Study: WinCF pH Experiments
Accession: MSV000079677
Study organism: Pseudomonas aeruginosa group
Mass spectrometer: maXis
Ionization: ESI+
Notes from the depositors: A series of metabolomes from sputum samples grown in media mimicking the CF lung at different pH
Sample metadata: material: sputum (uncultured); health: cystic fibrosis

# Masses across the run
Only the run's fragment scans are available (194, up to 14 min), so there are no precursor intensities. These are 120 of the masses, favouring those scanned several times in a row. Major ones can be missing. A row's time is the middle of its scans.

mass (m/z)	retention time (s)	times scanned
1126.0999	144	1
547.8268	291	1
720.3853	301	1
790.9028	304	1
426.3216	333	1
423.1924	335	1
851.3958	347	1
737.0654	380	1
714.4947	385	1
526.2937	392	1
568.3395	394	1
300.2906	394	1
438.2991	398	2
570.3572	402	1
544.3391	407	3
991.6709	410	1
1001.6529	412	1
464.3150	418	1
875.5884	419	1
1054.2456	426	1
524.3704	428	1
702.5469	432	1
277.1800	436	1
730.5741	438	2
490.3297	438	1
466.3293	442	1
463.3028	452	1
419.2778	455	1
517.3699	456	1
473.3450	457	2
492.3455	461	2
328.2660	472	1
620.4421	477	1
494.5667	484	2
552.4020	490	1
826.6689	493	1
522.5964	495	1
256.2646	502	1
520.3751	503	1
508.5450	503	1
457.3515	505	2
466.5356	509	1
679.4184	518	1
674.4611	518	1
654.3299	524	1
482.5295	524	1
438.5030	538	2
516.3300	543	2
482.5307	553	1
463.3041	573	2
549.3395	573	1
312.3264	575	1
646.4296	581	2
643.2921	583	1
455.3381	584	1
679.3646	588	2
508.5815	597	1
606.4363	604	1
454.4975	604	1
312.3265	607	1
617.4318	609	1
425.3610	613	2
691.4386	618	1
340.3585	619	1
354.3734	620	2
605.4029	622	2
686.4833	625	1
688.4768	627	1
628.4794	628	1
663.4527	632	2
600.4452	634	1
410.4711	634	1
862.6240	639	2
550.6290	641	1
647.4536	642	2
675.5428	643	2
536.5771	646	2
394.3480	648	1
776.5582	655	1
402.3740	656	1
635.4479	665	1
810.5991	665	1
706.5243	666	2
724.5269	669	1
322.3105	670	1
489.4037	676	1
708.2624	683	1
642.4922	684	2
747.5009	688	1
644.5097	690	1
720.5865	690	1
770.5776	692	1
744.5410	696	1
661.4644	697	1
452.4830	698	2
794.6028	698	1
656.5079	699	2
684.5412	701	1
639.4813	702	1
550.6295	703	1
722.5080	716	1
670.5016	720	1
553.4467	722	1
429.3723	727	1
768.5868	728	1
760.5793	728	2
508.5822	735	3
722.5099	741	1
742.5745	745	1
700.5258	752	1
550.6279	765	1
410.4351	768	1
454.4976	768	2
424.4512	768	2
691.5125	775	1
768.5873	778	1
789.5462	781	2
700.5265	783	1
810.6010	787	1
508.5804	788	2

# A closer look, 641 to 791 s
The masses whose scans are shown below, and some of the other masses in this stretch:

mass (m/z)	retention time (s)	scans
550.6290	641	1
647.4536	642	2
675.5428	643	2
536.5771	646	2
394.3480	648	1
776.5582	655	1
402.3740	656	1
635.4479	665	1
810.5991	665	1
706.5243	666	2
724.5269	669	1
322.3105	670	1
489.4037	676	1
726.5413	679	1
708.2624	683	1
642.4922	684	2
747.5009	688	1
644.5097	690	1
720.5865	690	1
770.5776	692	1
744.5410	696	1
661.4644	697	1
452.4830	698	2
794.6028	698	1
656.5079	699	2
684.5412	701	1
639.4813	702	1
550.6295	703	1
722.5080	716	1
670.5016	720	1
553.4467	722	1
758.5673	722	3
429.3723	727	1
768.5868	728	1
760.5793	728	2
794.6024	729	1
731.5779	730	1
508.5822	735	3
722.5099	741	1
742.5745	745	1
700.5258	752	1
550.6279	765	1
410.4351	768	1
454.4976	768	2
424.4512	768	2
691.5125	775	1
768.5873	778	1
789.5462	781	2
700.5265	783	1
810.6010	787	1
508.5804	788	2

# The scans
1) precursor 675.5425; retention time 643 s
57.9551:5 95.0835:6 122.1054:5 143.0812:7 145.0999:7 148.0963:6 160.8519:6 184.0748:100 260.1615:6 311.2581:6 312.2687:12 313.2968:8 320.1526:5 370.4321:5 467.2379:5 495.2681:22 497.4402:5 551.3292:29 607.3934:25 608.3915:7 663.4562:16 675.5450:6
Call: Level 3: SM 32:1;O2 | C37H75N2O6P | [M+H]+.
Fragment ions:
m/z 143.0812 C6H11N2O2+
m/z 148.0963 C6H14NO3+
m/z 311.2581 C19H35O3+
m/z 312.2687 C22H34N+
m/z 675.5450 precursor

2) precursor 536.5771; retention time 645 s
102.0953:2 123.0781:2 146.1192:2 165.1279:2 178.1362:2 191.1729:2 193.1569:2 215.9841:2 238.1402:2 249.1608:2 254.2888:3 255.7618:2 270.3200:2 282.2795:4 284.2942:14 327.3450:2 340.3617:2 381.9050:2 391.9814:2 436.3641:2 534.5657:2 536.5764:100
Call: Best ion formula, uncertain: C36H74NO+.

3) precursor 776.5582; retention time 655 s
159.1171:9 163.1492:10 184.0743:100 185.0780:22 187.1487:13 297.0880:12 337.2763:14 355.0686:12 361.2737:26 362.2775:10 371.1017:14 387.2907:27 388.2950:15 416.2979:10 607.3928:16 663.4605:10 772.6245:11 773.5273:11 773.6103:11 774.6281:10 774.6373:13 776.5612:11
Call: Best ion formula, uncertain: C45H79NO7P+. Estimated probability 0.74. Likely class: Glycerophospholipids.
Fragment ions:
m/z 159.1171 C12H15+
m/z 187.1487 C14H19+
m/z 297.0880 C14H18O5P+
m/z 337.2763 C24H35N+•
m/z 361.2737 C23H37O3+
m/z 371.1017 C20H20O5P+
m/z 387.2907 C25H39O3+
m/z 388.2950 C21H43NO3P+
m/z 776.5612 precursor

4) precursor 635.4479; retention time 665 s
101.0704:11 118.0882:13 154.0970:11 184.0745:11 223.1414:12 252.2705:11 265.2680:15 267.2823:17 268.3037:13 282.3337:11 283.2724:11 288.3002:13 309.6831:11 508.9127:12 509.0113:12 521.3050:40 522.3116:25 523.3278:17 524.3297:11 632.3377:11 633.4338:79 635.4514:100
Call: Best ion formula, uncertain: C35H64NaO8+. Another ion of the same compound would help confirm this.

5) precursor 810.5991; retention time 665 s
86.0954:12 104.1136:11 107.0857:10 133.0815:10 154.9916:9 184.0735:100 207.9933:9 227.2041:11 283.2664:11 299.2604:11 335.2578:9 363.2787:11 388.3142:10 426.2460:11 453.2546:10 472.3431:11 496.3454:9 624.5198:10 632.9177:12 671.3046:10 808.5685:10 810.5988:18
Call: C46H85NO8P+; most likely C46H84NO8P as [M+H]+. No structure assigned. Estimated probability 0.77. Likely class: Glycerophospholipids.
Fragment ions:
m/z 86.0954 C5H12N+
m/z 107.0857 C8H11+
m/z 299.2604 C21H33N+•
m/z 335.2578 C21H35O3+
m/z 472.3431 C29H46NO4+
m/z 810.5988 precursor

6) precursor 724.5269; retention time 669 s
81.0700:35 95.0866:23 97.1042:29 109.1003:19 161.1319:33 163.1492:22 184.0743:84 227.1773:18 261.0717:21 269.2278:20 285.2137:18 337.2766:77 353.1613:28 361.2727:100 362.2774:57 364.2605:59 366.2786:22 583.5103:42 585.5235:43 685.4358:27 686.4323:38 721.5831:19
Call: Best ion formula, uncertain: C41H75NO7P+. Estimated probability 0.78. Likely class: Glycerophospholipids.
Fragment ions:
m/z 81.0700 C6H9+
m/z 109.1003 C8H13+
m/z 161.1319 C12H17+
m/z 269.2278 C20H29+
m/z 337.2766 C24H35N+•
m/z 361.2727 C23H37O3+
m/z 364.2605 C18H39NO4P+
m/z 583.5103 C39H67O3+
m/z 585.5235 C39H69O3+

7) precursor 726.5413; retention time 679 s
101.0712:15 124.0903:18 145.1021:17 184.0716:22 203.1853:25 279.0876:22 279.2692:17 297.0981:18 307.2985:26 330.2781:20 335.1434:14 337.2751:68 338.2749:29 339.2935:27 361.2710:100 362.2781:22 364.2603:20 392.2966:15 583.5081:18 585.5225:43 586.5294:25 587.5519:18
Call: Best ion formula, uncertain: C41H77NO7P+. Estimated probability 0.67. Likely class: Glycerophospholipids.
Fragment ions:
m/z 279.2692 C19H35O+
m/z 307.2985 C21H39O+
m/z 330.2781 C22H36NO+
m/z 337.2751 C21H37O3+
m/z 339.2935 C24H37N+•
m/z 361.2710 C23H37O3+
m/z 364.2603 C18H39NO4P+
m/z 392.2966 C27H38NO+
m/z 583.5081 C39H67O3+
m/z 585.5225 C39H69O3+
m/z 586.5294 C35H73NO3P+

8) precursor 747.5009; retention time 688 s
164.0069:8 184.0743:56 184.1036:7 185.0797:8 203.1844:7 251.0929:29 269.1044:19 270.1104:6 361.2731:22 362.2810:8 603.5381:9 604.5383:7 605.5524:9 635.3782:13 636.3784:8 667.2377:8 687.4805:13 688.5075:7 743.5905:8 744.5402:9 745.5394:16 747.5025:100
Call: Mass differences fit C2H4O2 to 687.4805.

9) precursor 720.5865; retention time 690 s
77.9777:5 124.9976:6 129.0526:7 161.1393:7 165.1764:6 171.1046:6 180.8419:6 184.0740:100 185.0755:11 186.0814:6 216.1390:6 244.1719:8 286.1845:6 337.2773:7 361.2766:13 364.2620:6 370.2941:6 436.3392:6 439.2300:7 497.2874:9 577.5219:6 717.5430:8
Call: Lipid: PC O-32:0 (C40H82NO7P, [M+H]+).
Fragment ions:
m/z 216.1390 C14H18NO+
m/z 370.2941 C21H40NO4+
m/z 577.5219 C37H69O4+

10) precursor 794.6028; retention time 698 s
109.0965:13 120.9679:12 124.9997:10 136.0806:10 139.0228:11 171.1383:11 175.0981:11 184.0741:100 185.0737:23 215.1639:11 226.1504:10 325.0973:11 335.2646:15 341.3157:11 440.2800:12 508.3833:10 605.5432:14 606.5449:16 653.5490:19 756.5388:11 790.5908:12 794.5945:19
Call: Lipid: PC O-38:5 (C46H84NO7P, [M+H]+).
Fragment ions:
m/z 120.9679 C2H2O4P+
m/z 124.9997 C2H6O4P+
m/z 171.1383 C10H19O2+
m/z 175.0981 C11H13NO+•
m/z 215.1639 C12H23O3+
m/z 325.0973 C19H18O3P+
m/z 606.5449 C38H72NO4+

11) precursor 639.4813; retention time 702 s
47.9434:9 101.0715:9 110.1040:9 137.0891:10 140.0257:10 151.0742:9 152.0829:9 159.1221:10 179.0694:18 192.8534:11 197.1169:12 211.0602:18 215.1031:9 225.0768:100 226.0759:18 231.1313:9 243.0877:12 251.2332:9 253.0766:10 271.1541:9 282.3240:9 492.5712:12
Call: Best ion formula, uncertain: C37H67O8+. Another ion of the same compound would help confirm this. Estimated probability 0.67.
Fragment ions:
m/z 151.0742 C9H11O2+
m/z 179.0694 C10H11O3+
m/z 197.1169 C11H17O3+
m/z 211.0602 C10H11O5+
m/z 225.0768 C11H13O5+
m/z 271.1541 C14H23O5+

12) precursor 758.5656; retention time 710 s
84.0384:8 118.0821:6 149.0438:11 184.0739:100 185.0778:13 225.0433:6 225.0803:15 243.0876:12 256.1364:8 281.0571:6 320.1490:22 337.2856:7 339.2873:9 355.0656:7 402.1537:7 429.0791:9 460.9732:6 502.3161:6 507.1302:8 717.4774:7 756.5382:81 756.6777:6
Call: PC 34:2, C42H80NO8P, [M+H]+; phosphatidylcholine by its class-specific fragments.
Fragment ions:
m/z 149.0438 C5H9O5+
m/z 281.0571 C13H14O5P+
m/z 320.1490 C17H22NO5+
m/z 337.2856 C18H42O3P+
m/z 339.2873 C21H39O3+

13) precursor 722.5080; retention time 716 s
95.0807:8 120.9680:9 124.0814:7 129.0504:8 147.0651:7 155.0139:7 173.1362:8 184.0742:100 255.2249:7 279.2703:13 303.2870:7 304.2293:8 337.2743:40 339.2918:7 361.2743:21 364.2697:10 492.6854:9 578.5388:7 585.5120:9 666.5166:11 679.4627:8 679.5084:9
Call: Ion formula C39H74NNaO7P+; adduct and structure open. Estimated probability 0.93. Likely class: Glycerophospholipids. Another ion of the same compound would help confirm this.
Fragment ions:
m/z 120.9680 C2H2O4P+
m/z 147.0651 C6H11O4+
m/z 337.2743 C21H37O3+
m/z 361.2743 C23H37O3+
m/z 666.5166 C37H74NNaO5P+ loss of C2O2
m/z 679.4627 C37H69NaO7P+ loss of C2H5N

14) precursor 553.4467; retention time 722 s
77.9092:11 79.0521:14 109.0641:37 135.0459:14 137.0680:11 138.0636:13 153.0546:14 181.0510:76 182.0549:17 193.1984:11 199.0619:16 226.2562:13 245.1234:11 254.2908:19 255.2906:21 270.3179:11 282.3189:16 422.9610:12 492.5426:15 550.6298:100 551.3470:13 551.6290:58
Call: Best ion formula, uncertain: C33H61O6+. Much of the strong signal is not assigned to this ion.

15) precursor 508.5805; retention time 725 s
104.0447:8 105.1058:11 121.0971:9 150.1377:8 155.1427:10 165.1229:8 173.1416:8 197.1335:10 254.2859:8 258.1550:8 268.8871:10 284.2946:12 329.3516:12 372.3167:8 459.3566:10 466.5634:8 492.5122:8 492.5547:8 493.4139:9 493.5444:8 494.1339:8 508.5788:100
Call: Best ion formula, uncertain: C35H74N+. A better scan would help confirm this.

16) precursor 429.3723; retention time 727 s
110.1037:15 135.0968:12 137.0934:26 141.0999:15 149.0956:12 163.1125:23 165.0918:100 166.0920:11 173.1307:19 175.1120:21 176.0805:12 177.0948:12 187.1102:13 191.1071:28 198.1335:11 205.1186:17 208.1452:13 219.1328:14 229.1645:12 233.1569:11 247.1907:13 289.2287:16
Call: Ion formula C29H49O2+; adduct and structure open.

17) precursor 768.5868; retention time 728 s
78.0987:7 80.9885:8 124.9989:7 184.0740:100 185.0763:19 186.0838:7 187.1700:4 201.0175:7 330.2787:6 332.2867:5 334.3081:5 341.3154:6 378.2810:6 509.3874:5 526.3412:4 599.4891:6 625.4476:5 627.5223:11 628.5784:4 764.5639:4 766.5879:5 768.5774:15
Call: ether phosphatidylcholine; PC O-36:4; C44H82NO7P; [M+H]+.
Fragment ions:
m/z 124.9989 C2H6O4P+
m/z 187.1700 C11H23O2+
m/z 330.2787 C22H36NO+
m/z 334.3081 C22H40NO+
m/z 378.2810 C26H36NO+
m/z 628.5784 C38H79NO3P+

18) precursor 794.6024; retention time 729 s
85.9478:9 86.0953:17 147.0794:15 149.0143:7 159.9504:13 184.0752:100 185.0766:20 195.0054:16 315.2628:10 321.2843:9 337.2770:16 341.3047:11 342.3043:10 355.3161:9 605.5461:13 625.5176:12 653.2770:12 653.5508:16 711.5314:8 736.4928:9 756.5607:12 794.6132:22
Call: Likely the lipid PC O-38:5 (C46H84NO7P, [M+H]+). Estimated probability 0.74.
Fragment ions:
m/z 86.0953 C5H12N+
m/z 147.0794 C10H11O+
m/z 195.0054 C5H8O6P+
m/z 337.2770 C24H35N+•
m/z 341.3047 C21H41O3+
m/z 605.5461 C39H73O4+
m/z 711.5314 C41H76O7P+ loss of C5H9N
m/z 794.6132 precursor

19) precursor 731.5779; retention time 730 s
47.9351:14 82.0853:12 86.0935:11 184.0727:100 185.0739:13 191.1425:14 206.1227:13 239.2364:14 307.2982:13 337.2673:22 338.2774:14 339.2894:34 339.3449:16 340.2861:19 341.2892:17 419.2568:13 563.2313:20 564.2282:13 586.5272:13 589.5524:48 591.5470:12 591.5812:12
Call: Best ion formula, uncertain: C41H81NO7P+. What was isolated is the M+1 isotope of that ion. Estimated probability 0.54.

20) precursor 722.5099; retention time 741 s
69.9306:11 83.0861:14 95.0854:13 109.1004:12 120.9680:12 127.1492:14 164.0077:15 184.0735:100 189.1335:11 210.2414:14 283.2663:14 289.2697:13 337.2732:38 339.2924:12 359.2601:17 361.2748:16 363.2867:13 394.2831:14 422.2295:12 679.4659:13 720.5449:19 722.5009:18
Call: Best ion formula, uncertain: C41H73NO7P+. Estimated probability 0.74. Likely class: Glycerophospholipids.
Fragment ions:
m/z 83.0861 C6H11+
m/z 95.0854 C7H11+
m/z 109.1004 C8H13+
m/z 120.9680 C2H2O4P+
m/z 337.2732 C21H37O3+
m/z 339.2924 C24H37N+•
m/z 361.2748 C23H37O3+
m/z 363.2867 C23H39O3+
m/z 422.2295 C19H37NO7P+
m/z 679.4659 C39H68O7P+ loss of C2H5N

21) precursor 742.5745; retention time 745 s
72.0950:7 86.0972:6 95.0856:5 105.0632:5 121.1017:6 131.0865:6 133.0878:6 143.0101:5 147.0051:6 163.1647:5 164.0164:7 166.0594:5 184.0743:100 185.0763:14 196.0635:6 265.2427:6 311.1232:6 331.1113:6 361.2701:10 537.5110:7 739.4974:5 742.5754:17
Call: ether phosphatidylcholine; PC O-34:3; C42H80NO7P; [M+H]+. Only the total of carbons and double bonds is known.
Fragment ions:
m/z 86.0972 C5H12N+
m/z 95.0856 C7H11+
m/z 121.1017 C9H13+
m/z 143.0101 C2H8O5P+
m/z 147.0051 CH8O6P+
m/z 311.1232 C12H24O7P+
m/z 742.5754 precursor

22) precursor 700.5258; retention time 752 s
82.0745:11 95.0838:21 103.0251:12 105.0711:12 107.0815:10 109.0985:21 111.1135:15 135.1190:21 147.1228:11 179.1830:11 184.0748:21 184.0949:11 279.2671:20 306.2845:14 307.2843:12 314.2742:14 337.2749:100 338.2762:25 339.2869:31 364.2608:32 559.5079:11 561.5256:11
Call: Ion formula C39H75NO7P+; adduct and structure open. Estimated probability 0.98. Likely class: Glycerophospholipids.
Fragment ions:
m/z 279.2671 C19H35O+
m/z 337.2749 C21H37O3+
m/z 339.2869 C21H39O3+
m/z 559.5079 C37H67O3+
m/z 561.5256 C37H69O3+

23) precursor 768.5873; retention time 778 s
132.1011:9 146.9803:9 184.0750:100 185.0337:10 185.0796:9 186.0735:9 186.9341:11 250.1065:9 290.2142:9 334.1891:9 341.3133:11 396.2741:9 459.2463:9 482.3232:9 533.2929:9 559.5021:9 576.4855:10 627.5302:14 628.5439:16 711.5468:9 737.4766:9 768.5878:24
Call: Tentatively the lipid PC O-36:4 (C44H83NO7P, [M]+). Estimated probability 0.57.
Fragment ions:
m/z 132.1011 C6H14NO2+
m/z 250.1065 C13H16NO4+
m/z 482.3232 C23H49NO7P+
m/z 627.5302 C41H71O4+
m/z 628.5439 C37H75NO4P+
m/z 768.5878 precursor

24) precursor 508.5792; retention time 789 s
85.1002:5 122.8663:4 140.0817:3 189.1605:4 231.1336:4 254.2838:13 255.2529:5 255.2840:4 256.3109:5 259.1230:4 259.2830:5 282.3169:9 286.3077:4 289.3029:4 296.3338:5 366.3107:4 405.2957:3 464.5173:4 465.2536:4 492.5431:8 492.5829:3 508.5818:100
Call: Best ion formula, uncertain: C35H74N+. A better scan would help confirm this.

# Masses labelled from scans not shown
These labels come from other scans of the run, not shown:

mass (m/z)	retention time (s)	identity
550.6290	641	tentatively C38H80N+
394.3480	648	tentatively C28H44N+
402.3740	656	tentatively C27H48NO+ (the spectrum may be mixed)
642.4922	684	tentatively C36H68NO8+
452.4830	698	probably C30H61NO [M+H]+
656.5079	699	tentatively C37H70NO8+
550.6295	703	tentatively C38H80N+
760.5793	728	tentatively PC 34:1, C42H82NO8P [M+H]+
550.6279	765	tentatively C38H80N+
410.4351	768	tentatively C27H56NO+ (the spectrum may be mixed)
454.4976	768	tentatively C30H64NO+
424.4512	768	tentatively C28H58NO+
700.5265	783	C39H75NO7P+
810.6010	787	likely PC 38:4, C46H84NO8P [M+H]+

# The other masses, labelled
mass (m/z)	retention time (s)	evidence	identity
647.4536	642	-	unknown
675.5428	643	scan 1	SM 32:1;O2, C37H75N2O6P [M+H]+
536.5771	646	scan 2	tentatively C36H74NO+
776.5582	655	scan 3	tentatively C45H79NO7P+
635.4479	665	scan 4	tentatively C35H64NaO8+
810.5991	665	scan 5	probably C46H84NO8P [M+H]+
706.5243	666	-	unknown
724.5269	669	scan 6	tentatively C41H75NO7P+
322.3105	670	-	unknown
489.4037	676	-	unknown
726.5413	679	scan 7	tentatively C41H77NO7P+
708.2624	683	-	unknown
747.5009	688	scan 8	unknown
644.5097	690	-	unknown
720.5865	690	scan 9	PC O-32:0, C40H82NO7P [M+H]+
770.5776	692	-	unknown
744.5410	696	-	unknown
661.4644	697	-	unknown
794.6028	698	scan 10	PC O-38:5, C46H84NO7P [M+H]+
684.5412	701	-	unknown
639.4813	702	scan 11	tentatively C37H67O8+
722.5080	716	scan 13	probably C39H74NNaO7P+
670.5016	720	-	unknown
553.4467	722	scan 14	tentatively C33H61O6+ (the spectrum may be mixed)
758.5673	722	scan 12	PC 34:2, C42H80NO8P [M+H]+
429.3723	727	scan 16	probably C29H49O2+
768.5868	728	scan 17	PC O-36:4, C44H82NO7P [M+H]+
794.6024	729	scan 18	likely PC O-38:5, C46H84NO7P [M+H]+
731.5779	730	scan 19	perhaps an isotope peak of C41H81NO7P+
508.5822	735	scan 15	tentatively C35H74N+
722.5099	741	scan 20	tentatively C41H73NO7P+
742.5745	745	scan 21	PC O-34:3, C42H80NO7P [M+H]+
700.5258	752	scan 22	C39H75NO7P+
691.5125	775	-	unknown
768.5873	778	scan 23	tentatively PC O-36:4, C44H83NO7P [M]+
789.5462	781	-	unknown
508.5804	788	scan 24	tentatively C35H74N+